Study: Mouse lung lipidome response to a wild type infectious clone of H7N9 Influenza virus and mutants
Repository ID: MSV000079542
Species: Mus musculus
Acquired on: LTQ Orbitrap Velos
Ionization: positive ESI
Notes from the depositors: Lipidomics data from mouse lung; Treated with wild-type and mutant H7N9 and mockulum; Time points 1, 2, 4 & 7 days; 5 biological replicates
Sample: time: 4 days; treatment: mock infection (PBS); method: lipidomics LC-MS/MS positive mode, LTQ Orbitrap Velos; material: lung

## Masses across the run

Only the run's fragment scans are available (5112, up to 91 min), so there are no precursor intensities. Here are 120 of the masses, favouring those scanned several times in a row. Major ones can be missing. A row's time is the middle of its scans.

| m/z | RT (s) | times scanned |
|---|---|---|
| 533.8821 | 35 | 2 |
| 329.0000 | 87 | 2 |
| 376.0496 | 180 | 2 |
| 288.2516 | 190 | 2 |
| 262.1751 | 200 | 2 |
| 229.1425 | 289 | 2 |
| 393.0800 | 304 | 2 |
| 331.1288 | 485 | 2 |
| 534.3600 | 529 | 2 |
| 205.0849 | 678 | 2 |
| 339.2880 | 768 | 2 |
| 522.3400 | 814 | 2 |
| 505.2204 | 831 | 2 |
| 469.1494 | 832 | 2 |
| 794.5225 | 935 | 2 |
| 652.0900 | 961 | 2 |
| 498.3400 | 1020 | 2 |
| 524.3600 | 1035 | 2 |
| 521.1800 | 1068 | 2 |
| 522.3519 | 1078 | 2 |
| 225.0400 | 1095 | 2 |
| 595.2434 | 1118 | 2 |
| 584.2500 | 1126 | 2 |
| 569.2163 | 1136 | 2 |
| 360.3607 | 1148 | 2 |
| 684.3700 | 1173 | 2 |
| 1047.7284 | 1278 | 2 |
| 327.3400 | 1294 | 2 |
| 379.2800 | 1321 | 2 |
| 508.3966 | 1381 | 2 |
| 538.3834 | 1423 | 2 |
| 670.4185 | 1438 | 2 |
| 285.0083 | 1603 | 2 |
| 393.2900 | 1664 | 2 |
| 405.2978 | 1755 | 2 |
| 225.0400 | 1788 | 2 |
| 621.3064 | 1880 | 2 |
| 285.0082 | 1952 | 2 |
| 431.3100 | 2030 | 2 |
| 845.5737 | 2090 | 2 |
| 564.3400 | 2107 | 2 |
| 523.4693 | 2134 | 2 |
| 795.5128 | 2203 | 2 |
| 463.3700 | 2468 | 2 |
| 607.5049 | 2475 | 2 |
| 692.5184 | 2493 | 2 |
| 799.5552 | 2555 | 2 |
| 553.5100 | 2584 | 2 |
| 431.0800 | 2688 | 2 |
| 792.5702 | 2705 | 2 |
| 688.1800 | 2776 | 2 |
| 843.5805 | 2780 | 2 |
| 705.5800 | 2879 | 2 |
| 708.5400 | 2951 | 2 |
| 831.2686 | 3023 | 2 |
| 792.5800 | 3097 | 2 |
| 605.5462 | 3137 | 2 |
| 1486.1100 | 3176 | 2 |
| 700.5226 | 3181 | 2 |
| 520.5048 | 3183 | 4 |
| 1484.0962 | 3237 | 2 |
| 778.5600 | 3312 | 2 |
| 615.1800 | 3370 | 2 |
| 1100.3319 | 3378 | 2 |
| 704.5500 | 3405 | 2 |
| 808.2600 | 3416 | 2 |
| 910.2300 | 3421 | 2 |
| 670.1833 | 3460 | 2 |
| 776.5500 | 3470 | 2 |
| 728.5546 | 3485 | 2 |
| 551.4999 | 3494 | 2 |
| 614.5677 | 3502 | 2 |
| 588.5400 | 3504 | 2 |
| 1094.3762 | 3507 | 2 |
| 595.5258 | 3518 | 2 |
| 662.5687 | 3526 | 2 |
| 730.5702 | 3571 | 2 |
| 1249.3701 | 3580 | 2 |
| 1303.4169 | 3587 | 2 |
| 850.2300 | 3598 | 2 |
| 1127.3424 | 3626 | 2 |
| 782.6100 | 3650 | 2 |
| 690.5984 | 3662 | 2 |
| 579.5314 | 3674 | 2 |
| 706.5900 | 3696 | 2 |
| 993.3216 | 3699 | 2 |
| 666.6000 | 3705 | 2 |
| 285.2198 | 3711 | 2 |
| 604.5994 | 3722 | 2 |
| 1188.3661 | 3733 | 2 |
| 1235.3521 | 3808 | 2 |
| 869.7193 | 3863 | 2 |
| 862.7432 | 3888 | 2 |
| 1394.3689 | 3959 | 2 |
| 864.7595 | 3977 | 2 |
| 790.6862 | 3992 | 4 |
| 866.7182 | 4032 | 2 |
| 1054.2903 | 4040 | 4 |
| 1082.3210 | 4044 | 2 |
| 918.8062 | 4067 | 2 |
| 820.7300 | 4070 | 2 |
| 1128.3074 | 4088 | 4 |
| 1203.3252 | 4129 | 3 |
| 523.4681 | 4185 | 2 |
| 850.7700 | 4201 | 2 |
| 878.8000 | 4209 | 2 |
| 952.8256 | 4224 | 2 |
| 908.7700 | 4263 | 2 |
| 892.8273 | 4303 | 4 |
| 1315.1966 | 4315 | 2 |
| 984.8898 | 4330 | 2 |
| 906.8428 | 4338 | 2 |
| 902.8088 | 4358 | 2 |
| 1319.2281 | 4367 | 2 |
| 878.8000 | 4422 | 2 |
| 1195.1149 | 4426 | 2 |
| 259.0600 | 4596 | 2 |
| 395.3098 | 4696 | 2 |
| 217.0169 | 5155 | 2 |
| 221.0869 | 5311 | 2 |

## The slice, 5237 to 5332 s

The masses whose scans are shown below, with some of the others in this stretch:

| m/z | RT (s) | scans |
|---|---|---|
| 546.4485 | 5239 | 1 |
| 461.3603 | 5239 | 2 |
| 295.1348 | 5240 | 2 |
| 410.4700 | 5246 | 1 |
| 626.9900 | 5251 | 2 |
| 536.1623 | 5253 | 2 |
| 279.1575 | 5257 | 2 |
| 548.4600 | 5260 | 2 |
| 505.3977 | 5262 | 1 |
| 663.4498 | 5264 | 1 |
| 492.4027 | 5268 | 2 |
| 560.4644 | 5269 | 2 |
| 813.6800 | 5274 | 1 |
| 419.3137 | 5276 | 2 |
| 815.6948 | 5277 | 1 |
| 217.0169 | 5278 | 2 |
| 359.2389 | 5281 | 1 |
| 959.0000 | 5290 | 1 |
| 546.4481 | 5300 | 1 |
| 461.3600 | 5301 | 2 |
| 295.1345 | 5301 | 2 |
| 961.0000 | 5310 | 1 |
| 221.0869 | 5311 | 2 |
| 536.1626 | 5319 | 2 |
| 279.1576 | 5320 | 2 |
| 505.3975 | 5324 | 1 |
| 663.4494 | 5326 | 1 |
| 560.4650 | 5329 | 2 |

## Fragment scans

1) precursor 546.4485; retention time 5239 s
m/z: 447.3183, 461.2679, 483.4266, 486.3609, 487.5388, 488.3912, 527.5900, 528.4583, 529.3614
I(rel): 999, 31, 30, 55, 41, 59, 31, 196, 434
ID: Tentative composition C34H60NO4+. A better scan would help confirm this. Some main peaks are unassigned, so the spectrum may be mixed.

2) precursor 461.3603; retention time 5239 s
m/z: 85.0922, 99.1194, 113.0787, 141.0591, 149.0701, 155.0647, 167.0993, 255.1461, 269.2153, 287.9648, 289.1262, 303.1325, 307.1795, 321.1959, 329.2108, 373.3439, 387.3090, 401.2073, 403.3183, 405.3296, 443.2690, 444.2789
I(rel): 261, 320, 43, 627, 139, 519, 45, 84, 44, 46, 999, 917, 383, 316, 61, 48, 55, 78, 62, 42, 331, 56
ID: Tentative composition C29H49O4+. A better scan would help confirm this. Some main peaks are unassigned, so the spectrum may be mixed.

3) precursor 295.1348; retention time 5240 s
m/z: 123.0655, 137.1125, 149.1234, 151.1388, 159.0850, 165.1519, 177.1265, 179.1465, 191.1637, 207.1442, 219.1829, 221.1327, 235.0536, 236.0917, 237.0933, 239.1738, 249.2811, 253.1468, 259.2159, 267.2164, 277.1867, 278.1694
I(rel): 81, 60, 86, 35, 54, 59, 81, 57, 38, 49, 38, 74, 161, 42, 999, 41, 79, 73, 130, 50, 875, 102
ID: Likely siloxane background ion. A better scan would help confirm this.

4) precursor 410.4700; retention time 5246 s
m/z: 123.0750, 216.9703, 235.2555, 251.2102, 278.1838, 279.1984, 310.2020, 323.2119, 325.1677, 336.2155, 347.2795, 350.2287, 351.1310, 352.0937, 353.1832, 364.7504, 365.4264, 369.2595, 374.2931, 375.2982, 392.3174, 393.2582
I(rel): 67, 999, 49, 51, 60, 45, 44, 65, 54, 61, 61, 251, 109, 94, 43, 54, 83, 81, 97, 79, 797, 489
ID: Tentative composition C28H60N+. A better scan would help confirm this. Some main peaks are unassigned, so the spectrum may be mixed.

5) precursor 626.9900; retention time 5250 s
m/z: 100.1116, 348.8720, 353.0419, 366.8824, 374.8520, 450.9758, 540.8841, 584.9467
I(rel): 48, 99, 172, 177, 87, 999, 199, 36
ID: Likely inorganic or metal-containing ion.

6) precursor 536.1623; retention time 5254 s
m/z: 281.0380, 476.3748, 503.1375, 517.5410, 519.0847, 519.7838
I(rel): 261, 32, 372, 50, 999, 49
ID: Likely siloxane background ion. A better scan would help confirm this.

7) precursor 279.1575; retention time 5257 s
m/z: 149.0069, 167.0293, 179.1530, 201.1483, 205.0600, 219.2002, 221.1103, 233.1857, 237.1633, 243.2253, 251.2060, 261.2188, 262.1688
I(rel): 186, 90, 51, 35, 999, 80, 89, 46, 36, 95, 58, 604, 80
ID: Ion formula C16H23O4+; adduct and structure open. A better scan would help confirm this. Some main peaks are unassigned, so the spectrum may be mixed.

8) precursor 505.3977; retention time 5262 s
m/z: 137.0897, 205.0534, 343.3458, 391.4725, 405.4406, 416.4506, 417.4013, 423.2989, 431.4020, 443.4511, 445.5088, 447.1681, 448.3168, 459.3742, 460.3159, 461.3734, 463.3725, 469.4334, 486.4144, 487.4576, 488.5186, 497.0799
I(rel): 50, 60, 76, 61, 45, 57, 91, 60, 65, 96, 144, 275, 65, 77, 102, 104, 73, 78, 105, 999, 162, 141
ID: Tentative composition C30H53N2O4+. A better scan would help confirm this. Some main peaks are unassigned, so the spectrum may be mixed.

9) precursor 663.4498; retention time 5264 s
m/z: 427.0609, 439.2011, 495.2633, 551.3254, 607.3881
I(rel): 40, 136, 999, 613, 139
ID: Likely Tris(2,4-di-tert-butylphenyl)phosphate, CC(C)(C)c1ccc(OP(=O)(Oc2ccc(C(C)(C)C)cc2C(C)(C)C)Oc2ccc(C(C)(C)C)cc2C(C)(C)C)c(C(C)(C)C)c1 (C42H63O4P, [M+H]+).
Assigned peaks:
- 607.3881 C38H56O4P+ (loss of C4H8)
- 551.3254 C34H48O4P+
- 495.2633 C30H40O4P+
- 439.2011 C26H32O4P+
Chance of each structure for C42H63O4P [M+H]+:
- Tris(2,4-di-tert-butylphenyl)phosphate, CC(C)(C)c1ccc(OP(=O)(Oc2ccc(C(C)(C)C)cc2C(C)(C)C)Oc2ccc(C(C)(C)C)cc2C(C)(C)C)c(C(C)(C)C)c1 (80%)
- tris(3,5-ditert-butylphenyl) phosphate, CC(C)(C)c1cc(OP(=O)(Oc2cc(C(C)(C)C)cc(C(C)(C)C)c2)Oc2cc(C(C)(C)C)cc(C(C)(C)C)c2)cc(C(C)(C)C)c1 (4%)
- none of these (16%)

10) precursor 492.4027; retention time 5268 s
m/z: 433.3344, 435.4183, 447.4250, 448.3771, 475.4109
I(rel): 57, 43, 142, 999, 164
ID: Tentative composition C30H54NO4+. A better scan would help confirm this.
Assigned peaks:
- 448.3771 C28H50NO3+ (loss of C2H4O)

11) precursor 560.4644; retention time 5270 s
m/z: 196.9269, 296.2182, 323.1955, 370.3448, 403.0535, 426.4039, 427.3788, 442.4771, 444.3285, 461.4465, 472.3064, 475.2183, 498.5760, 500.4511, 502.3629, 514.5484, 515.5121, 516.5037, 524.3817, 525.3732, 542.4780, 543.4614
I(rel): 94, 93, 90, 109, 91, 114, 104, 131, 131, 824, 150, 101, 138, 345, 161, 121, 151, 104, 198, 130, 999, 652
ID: Tentative composition C35H62NO4+. A better scan would help confirm this.

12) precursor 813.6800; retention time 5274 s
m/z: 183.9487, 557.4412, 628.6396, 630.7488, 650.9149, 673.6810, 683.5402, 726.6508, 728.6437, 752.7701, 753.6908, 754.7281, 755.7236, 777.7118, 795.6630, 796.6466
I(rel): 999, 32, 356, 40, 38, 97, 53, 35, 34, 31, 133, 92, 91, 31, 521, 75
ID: Tentative composition C47H94N2O6P+. A better scan would help confirm this.

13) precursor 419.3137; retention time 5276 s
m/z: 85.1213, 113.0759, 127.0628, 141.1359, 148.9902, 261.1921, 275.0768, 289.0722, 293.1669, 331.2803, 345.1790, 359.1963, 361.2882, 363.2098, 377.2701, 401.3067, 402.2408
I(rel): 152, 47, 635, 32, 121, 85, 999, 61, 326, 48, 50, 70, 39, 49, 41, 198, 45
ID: Tentative composition C26H43O4+. A better scan would help confirm this. Some main peaks are unassigned, so the spectrum may be mixed.

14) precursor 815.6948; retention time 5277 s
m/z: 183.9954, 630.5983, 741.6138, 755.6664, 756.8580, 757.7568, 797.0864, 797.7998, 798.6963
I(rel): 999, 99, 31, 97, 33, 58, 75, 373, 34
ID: Tentative composition C47H96N2O6P+.

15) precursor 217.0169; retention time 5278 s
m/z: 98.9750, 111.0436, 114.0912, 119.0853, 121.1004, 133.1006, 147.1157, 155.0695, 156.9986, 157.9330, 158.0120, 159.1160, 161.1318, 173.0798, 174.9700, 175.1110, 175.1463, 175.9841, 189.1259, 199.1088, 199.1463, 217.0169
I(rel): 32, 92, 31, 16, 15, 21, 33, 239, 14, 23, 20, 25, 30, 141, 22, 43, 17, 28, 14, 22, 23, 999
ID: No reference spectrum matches. No formula scored well. Small ions: 111.0436 C6H7O2+.

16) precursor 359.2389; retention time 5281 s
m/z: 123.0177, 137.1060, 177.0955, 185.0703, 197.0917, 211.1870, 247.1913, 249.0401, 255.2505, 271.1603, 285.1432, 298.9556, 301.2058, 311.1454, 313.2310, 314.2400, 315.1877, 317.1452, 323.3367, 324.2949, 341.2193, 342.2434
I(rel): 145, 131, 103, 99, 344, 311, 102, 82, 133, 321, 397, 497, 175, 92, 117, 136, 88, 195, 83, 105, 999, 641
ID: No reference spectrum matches. No formula scored well. Small ions: 137.1060 C8H13N2+, 123.0177 C5H3N2O2+.

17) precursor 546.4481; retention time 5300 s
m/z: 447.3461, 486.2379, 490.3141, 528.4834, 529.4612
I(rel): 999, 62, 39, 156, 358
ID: Tentative composition C34H60NO4+.
Assigned peaks:
- 447.3461 C28H47O4+ (loss of C6H13N)

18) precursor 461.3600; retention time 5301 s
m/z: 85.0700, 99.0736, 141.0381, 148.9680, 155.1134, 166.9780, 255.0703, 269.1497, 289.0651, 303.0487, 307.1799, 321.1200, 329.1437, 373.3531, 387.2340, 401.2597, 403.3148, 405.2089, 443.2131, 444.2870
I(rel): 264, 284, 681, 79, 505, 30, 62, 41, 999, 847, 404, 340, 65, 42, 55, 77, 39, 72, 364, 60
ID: Ion formula C29H49O4+; adduct and structure open. A better scan would help confirm this. Some main peaks are unassigned, so the spectrum may be mixed.

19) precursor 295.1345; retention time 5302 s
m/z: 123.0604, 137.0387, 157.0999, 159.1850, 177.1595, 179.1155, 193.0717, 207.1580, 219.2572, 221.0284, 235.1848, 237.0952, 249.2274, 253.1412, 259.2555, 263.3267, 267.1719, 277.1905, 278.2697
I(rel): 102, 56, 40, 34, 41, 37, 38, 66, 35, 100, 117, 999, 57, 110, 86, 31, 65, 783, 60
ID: Likely siloxane background ion. A better scan would help confirm this.

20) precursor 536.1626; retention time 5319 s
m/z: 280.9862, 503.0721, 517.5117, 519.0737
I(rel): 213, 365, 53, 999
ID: Likely siloxane background ion. A better scan would help confirm this.

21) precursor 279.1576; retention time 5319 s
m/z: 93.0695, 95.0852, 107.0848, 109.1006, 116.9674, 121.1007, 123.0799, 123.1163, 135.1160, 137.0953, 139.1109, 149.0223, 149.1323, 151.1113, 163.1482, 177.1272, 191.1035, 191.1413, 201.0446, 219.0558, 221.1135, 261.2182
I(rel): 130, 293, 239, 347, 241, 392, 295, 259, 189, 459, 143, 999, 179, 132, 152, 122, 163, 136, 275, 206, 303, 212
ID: C16H23O4+; most likely C16H22O4 as [M+H]+. No structure assigned.
Assigned peaks:
- 191.1413 C13H19O+ (loss of C3H4O3)
- 177.1272 C12H17O+
- 163.1482 C12H19+
- 151.1113 C10H15O+
- 149.1323 C11H17+
- 149.0223 C8H5O3+
- 139.1109 C9H15O+
- 137.0953 C9H13O+
- 135.1160 C10H15+
- 123.1163 C9H15+
- 123.0799 C8H11O+
- 121.1007 C9H13+
- 109.1006 C8H13+
- 107.0848 C8H11+
- 95.0852 C7H11+
- 93.0695 C7H9+
Chance of each structure for C16H22O4 [M+H]+:
- Dibutyl phthalate, CCCCOC(=O)c1ccccc1C(=O)OCCCC (26%)
- MEHP, CCCCC(CC)COC(=O)c1ccccc1C(=O)O (9%)
- Diisobutyl phthalate, CC(C)COC(=O)c1ccccc1C(=O)OCC(C)C (8%)
- Octyl hydrogen phthalate, CCCCCCCCOC(=O)c1ccccc1C(=O)O (4%)
- none of these (53%)

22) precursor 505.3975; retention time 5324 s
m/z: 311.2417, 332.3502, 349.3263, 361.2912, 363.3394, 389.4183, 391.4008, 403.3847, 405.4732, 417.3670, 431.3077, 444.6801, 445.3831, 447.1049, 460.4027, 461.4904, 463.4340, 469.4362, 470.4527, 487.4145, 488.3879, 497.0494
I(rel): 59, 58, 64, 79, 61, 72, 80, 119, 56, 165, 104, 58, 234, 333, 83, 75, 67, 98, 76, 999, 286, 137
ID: Tentative composition C30H53N2O4+. A better scan would help confirm this.

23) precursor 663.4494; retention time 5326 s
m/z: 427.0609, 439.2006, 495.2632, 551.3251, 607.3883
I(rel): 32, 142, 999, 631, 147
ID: Likely Tris(2,4-di-tert-butylphenyl)phosphate, CC(C)(C)c1ccc(OP(=O)(Oc2ccc(C(C)(C)C)cc2C(C)(C)C)Oc2ccc(C(C)(C)C)cc2C(C)(C)C)c(C(C)(C)C)c1 (C42H63O4P, [M+H]+).
Assigned peaks:
- 607.3883 C38H56O4P+ (loss of C4H8)
- 551.3251 C34H48O4P+
- 495.2632 C30H40O4P+
- 439.2006 C26H32O4P+
Chance of each structure for C42H63O4P [M+H]+:
- Tris(2,4-di-tert-butylphenyl)phosphate, CC(C)(C)c1ccc(OP(=O)(Oc2ccc(C(C)(C)C)cc2C(C)(C)C)Oc2ccc(C(C)(C)C)cc2C(C)(C)C)c(C(C)(C)C)c1 (80%)
- tris(3,5-ditert-butylphenyl) phosphate, CC(C)(C)c1cc(OP(=O)(Oc2cc(C(C)(C)C)cc(C(C)(C)C)c2)Oc2cc(C(C)(C)C)cc(C(C)(C)C)c2)cc(C(C)(C)C)c1 (4%)
- none of these (16%)

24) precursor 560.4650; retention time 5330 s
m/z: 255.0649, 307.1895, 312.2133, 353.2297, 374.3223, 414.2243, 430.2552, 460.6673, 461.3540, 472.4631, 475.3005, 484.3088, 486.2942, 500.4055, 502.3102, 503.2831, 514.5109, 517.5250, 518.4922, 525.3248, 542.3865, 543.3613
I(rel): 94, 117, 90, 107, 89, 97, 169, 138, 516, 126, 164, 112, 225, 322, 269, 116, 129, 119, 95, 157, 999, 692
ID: Tentative composition C35H62NO4+. A better scan would help confirm this.

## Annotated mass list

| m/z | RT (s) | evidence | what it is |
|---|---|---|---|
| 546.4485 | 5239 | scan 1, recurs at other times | tentatively C34H60NO4+ (the spectrum may be mixed) (perhaps background, or a peak's tail) |
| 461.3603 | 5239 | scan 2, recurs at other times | tentatively C29H49O4+ (the spectrum may be mixed) (perhaps background, or a peak's tail) |
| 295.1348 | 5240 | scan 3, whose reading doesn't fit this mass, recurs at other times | not assigned (perhaps background, or a peak's tail) |
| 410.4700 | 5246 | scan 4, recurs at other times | tentatively C28H60N+ (the spectrum may be mixed) (perhaps background, or a peak's tail) |
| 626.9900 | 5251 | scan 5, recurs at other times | probably an inorganic or metal-containing ion (perhaps background, or a peak's tail) |
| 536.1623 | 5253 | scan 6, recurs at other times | probably a siloxane background ion (perhaps background, or a peak's tail) |
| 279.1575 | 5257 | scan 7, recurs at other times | probably C16H23O4+ (the spectrum may be mixed) (perhaps background, or a peak's tail) |
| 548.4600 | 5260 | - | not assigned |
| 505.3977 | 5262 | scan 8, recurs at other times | tentatively C30H53N2O4+ (the spectrum may be mixed) (perhaps background, or a peak's tail) |
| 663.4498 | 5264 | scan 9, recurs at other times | likely Tris(2,4-di-tert-butylphenyl)phosphate, C42H63O4P [M+H]+, usually a lab contaminant (perhaps background, or a peak's tail) |
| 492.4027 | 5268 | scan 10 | tentatively C30H54NO4+ |
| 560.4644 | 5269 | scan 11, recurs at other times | tentatively C35H62NO4+ (perhaps background, or a peak's tail) |
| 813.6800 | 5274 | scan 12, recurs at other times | tentatively C47H94N2O6P+ (perhaps background, or a peak's tail) |
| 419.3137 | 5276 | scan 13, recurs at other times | tentatively C26H43O4+ (the spectrum may be mixed) (perhaps background, or a peak's tail) |
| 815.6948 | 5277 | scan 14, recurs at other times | tentatively C47H96N2O6P+ (perhaps background, or a peak's tail) |
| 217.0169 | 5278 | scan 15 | not assigned |
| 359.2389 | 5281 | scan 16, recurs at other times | not assigned (perhaps background, or a peak's tail) |
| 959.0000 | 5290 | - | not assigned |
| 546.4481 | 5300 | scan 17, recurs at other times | tentatively C34H60NO4+ (perhaps background, or a peak's tail) |
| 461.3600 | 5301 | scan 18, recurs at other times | probably C29H49O4+ (the spectrum may be mixed) (perhaps background, or a peak's tail) |
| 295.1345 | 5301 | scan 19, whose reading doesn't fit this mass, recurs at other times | not assigned (perhaps background, or a peak's tail) |
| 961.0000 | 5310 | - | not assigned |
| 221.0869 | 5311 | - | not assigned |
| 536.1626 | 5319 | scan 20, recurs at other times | probably a siloxane background ion (perhaps background, or a peak's tail) |
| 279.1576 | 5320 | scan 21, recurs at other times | probably C16H22O4 [M+H]+ (perhaps background, or a peak's tail) |
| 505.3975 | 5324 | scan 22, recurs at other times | tentatively C30H53N2O4+ (perhaps background, or a peak's tail) |
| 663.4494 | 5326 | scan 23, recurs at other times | likely Tris(2,4-di-tert-butylphenyl)phosphate, C42H63O4P [M+H]+, usually a lab contaminant (perhaps background, or a peak's tail) |
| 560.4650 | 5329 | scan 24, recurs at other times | tentatively C35H62NO4+ (perhaps background, or a peak's tail) |